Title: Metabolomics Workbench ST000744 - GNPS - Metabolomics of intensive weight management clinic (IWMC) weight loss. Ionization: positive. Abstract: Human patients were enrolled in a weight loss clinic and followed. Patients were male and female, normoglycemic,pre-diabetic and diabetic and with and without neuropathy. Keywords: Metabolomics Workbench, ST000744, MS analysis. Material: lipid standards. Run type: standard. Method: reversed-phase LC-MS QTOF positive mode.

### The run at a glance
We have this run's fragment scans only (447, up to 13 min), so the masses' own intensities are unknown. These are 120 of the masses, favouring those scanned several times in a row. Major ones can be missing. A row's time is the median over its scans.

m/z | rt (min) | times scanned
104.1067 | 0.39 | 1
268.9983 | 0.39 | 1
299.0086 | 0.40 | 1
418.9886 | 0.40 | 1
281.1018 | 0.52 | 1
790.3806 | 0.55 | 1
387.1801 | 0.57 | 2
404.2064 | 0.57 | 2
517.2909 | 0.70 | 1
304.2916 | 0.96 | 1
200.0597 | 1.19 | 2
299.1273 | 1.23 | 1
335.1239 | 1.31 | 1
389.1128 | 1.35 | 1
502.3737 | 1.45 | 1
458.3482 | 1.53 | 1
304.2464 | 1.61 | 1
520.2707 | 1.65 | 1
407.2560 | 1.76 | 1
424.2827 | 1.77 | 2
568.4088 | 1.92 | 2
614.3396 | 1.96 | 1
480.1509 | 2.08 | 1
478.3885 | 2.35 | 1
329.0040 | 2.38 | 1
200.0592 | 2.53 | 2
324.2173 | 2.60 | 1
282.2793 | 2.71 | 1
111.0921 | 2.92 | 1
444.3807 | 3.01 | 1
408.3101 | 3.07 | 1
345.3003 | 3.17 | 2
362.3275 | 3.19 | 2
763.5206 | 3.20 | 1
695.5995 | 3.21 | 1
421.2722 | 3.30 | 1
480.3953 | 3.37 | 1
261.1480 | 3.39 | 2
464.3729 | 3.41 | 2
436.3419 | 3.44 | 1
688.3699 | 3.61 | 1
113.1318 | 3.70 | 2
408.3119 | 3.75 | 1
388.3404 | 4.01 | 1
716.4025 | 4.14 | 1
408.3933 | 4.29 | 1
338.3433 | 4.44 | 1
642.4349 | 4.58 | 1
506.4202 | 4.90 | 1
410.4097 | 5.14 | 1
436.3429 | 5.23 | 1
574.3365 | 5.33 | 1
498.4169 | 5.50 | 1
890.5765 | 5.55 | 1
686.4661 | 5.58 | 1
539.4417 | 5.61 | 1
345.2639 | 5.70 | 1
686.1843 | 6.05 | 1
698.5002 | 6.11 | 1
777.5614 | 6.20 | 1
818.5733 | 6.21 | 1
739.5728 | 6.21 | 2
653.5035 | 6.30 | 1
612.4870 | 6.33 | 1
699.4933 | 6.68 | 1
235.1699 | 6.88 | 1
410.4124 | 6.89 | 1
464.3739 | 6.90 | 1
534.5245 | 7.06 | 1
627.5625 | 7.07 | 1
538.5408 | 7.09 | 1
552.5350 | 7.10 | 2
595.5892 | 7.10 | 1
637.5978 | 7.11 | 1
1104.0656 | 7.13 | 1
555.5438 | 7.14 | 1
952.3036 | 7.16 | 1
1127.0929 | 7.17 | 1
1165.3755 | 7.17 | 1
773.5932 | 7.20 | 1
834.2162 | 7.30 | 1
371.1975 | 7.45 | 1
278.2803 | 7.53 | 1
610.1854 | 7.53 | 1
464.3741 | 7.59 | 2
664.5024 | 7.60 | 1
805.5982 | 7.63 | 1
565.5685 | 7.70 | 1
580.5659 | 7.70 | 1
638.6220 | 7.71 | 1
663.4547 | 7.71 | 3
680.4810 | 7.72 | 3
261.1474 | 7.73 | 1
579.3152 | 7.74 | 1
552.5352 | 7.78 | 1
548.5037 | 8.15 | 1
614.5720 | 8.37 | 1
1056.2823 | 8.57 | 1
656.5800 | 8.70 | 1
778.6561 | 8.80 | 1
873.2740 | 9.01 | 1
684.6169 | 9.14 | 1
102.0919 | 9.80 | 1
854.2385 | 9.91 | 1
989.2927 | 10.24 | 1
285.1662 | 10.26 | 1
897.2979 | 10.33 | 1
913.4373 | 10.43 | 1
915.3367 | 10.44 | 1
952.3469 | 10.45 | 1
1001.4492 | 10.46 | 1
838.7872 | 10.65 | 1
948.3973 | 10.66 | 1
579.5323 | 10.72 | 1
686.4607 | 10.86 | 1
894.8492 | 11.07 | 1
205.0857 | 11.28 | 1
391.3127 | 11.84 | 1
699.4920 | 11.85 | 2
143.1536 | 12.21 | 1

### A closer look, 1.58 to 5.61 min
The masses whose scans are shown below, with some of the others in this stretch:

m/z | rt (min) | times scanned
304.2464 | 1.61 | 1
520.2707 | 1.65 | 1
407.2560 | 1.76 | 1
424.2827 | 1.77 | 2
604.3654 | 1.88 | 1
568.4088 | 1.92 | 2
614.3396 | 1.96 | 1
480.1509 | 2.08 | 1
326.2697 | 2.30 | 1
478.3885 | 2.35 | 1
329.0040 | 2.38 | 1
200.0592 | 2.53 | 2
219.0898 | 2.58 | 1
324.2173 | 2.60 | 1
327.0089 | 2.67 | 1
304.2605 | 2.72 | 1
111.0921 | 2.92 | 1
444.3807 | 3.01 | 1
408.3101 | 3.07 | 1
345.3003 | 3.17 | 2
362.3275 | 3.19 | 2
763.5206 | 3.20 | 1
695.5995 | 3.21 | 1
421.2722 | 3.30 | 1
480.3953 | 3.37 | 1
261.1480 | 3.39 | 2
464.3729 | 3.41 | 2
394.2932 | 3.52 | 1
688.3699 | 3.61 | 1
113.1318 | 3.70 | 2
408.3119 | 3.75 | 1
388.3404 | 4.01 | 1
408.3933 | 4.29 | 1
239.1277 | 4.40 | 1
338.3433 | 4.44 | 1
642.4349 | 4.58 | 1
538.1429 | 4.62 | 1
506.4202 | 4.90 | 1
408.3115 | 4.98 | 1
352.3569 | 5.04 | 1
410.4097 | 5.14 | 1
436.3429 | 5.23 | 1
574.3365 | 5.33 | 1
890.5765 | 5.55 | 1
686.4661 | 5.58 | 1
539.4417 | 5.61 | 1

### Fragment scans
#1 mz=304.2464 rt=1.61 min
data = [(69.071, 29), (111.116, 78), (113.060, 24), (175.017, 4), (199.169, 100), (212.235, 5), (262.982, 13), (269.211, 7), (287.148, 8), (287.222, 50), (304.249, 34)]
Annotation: Likely 2,2,4-Trimethyl-1,3-pentadienol diisobutyrate, CC(C)C(=O)OCC(C)(C)C(OC(=O)C(C)C)C(C)C (C16H30O4, [M+NH4]+). Likely class: Carboxylic acids and derivatives.
Possible structures for C16H30O4 [M+NH4]+ (probability):
- 0.86 2,2,4-Trimethyl-1,3-pentadienol diisobutyrate, CC(C)C(=O)OCC(C)(C)C(OC(=O)C(C)C)C(C)C
- 0.14 none of these
Fragment ions:
- m/z 111.116 C8H15+
- m/z 113.060 C6H9O2+
- m/z 199.169 C12H23O2+
- m/z 269.211 C16H29O3+ (loss of H2O + NH3)
- m/z 287.222 C16H31O4+ (loss of NH3)
- m/z 304.249 C16H34NO4+ (precursor)

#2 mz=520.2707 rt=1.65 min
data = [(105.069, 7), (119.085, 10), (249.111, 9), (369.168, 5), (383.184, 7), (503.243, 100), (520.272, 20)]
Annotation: Tentative composition C31H38NO6+.
Fragment ions:
- m/z 105.069 C8H9+
- m/z 119.085 C9H11+
- m/z 249.111 C14H17O4+
- m/z 369.168 C22H25O5+
- m/z 383.184 C23H27O5+
- m/z 503.243 C31H35O6+ (loss of NH3)
- m/z 520.272 C31H38NO6+ (precursor)

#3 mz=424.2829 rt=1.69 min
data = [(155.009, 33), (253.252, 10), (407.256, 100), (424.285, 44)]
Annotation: Neutral losses: NH3 to 407.256. Formula candidates: C20H43NO6P+ 0.53; C25H39NNaO3+ 0.19. Assuming C20H43NO6P+: assigned product ions: 407.256 C20H40O6P+, 253.252 C17H33O+, 155.009 C3H8O5P+.

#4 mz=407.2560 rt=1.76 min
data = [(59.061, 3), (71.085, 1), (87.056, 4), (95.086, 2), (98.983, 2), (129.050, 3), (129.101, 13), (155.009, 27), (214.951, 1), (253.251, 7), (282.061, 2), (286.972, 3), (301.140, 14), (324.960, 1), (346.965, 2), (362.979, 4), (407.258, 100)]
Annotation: Low-mass fragments fit 95.086 C7H11+, 87.056 C3H7N2O+, 71.085 C5H11+, 59.061 C2H7N2+.

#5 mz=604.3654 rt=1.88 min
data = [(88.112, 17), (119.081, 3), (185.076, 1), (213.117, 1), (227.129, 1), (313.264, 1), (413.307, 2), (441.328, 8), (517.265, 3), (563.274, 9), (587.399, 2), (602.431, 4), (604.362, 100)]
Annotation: Low-mass fragments fit 119.081 C4H11N2O2+, 88.112 C5H14N+.

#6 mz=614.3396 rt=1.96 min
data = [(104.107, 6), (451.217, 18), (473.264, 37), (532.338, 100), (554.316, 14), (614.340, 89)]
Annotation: Neutral losses: C2H4O2 to 554.316. Low-mass fragments fit 104.107 C5H14NO+.

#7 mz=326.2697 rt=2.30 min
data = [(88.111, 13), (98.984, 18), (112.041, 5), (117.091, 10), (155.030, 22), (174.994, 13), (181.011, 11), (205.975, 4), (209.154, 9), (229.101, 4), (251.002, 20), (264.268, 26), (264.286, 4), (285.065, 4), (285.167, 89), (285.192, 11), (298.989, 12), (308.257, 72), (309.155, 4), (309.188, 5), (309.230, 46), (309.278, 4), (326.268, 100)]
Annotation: Neutral losses: H2O to 308.257. Low-mass fragments fit 88.111 C5H14N+.

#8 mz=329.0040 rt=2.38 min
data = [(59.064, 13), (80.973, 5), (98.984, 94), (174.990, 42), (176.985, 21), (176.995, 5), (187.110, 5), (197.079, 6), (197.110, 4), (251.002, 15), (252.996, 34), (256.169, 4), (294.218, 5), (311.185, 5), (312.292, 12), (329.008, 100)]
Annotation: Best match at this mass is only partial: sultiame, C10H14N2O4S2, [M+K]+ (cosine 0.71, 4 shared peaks).

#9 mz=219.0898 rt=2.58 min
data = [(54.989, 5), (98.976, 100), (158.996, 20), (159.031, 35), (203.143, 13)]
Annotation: Reads as metal adduct ion.

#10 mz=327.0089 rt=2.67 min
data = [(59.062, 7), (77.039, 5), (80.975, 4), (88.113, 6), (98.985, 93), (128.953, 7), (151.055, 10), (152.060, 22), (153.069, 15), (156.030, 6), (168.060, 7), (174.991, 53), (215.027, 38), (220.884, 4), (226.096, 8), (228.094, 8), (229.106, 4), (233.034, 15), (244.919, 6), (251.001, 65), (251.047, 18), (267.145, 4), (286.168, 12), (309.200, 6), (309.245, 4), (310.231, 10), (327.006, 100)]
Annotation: Ion C9H19Cl3O4P+, likely [M+H]+ of C9H18Cl3O4P; structure open.

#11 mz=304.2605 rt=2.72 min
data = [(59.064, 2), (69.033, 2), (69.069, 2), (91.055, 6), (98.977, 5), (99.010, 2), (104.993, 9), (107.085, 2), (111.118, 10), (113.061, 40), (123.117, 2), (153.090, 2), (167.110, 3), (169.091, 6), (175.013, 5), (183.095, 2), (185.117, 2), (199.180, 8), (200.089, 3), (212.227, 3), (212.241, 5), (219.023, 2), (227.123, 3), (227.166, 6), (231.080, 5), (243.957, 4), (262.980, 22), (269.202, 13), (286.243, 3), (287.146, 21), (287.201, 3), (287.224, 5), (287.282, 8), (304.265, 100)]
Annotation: Low-mass fragments fit 123.117 C9H15+, 91.055 C7H7+, 69.069 C5H9+.

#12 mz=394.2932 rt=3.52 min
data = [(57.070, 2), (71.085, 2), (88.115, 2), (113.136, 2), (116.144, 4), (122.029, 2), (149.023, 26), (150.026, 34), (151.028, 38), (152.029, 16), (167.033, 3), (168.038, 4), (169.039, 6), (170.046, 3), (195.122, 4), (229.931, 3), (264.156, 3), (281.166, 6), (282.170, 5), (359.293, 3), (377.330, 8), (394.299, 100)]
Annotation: Low-mass fragments fit 116.144 C7H18N+, 71.085 C5H11+.

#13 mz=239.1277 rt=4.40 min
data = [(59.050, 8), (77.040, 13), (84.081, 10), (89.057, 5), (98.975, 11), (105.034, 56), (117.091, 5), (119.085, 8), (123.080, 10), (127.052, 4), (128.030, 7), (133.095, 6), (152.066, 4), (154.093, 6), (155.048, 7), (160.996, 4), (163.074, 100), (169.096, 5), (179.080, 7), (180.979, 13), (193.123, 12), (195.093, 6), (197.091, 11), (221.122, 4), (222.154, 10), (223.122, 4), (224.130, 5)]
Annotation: Neutral losses: CH2O2 to 193.123. Low-mass fragments fit 84.081 C5H10N+, 59.050 C3H7O+.

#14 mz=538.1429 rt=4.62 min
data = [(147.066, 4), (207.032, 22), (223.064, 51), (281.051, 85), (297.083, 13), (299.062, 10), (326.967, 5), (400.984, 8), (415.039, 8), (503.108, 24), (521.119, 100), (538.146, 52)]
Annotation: Reads as siloxane background ion.

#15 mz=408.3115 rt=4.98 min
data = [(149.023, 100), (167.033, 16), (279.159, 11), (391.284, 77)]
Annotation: Ion C24H42NO4+, likely [M+NH4]+ of C24H38O4; structure open. Likely class: Benzene and substituted derivatives.
Fragment ions:
- m/z 149.023 C8H5O3+
- m/z 167.033 C8H7O4+
- m/z 279.159 C16H23O4+
- m/z 391.284 C24H39O4+ (loss of NH3)

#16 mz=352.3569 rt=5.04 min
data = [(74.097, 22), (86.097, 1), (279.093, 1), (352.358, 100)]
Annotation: Tentative composition C23H46NO+.
Fragment ions:
- m/z 74.097 C4H12N+
- m/z 86.097 C5H12N+
- m/z 352.358 C23H46NO+ (precursor)

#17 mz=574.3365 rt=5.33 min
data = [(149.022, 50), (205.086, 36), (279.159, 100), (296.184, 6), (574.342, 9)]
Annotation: Tentative composition C32H48NO8+. Another ion of the same compound would help confirm this.
Fragment ions:
- m/z 149.022 C8H5O3+
- m/z 205.086 C12H13O3+
- m/z 279.159 C16H23O4+
- m/z 296.184 C16H26NO4+
- m/z 574.342 C32H48NO8+ (precursor)

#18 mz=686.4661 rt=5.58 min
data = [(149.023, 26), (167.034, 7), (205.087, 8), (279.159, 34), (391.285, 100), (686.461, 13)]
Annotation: Formula candidates: C40H64NO8+ 0.25.

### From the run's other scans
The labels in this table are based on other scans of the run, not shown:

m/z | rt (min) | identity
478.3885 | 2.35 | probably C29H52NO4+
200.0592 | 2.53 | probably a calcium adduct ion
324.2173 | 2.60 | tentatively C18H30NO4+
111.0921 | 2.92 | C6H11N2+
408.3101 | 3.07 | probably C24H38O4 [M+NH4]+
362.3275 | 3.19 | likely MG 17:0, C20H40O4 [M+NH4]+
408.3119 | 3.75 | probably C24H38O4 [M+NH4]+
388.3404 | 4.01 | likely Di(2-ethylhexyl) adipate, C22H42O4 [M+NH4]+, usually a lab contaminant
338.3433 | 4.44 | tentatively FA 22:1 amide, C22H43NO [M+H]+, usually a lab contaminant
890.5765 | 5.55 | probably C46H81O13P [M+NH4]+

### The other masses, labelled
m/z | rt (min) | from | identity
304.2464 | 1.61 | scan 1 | likely 2,2,4-Trimethyl-1,3-pentadienol diisobutyrate, C16H30O4 [M+NH4]+, usually a lab contaminant
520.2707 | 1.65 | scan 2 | tentatively C31H38NO6+
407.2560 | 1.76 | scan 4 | unassigned
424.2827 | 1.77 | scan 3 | unassigned
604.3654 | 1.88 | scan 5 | unassigned
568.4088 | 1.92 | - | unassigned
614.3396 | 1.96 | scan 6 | unassigned
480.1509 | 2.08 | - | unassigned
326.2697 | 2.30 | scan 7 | unassigned
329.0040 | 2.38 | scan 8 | unassigned
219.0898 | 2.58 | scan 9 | probably a metal adduct ion
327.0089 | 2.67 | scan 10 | probably C9H18Cl3O4P [M+H]+
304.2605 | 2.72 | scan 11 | unassigned
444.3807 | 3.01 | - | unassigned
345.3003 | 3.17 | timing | probably [M+H]+ of the molecule that gives 362.3275 (likely MG 17:0)
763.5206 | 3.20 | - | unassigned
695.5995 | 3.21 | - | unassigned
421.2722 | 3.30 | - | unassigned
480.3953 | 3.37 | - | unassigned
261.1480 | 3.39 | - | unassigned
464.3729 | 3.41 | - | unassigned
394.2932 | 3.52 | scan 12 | unassigned
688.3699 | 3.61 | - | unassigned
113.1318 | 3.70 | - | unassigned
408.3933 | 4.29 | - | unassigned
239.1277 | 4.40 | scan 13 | unassigned
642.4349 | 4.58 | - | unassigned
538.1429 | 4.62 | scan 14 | probably a siloxane background ion
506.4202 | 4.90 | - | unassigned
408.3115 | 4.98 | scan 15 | probably C24H38O4 [M+NH4]+
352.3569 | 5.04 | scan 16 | tentatively C23H46NO+
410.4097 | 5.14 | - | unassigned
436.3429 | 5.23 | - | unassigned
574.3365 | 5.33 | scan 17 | tentatively C32H48NO8+
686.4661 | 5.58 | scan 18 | unassigned
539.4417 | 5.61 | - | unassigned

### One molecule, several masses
- At 3.19 min, 2 masses probably come from one molecule, likely MG 17:0 (C20H40O4): 362.3275 [M+NH4]+ and 345.3003 [M+H]+.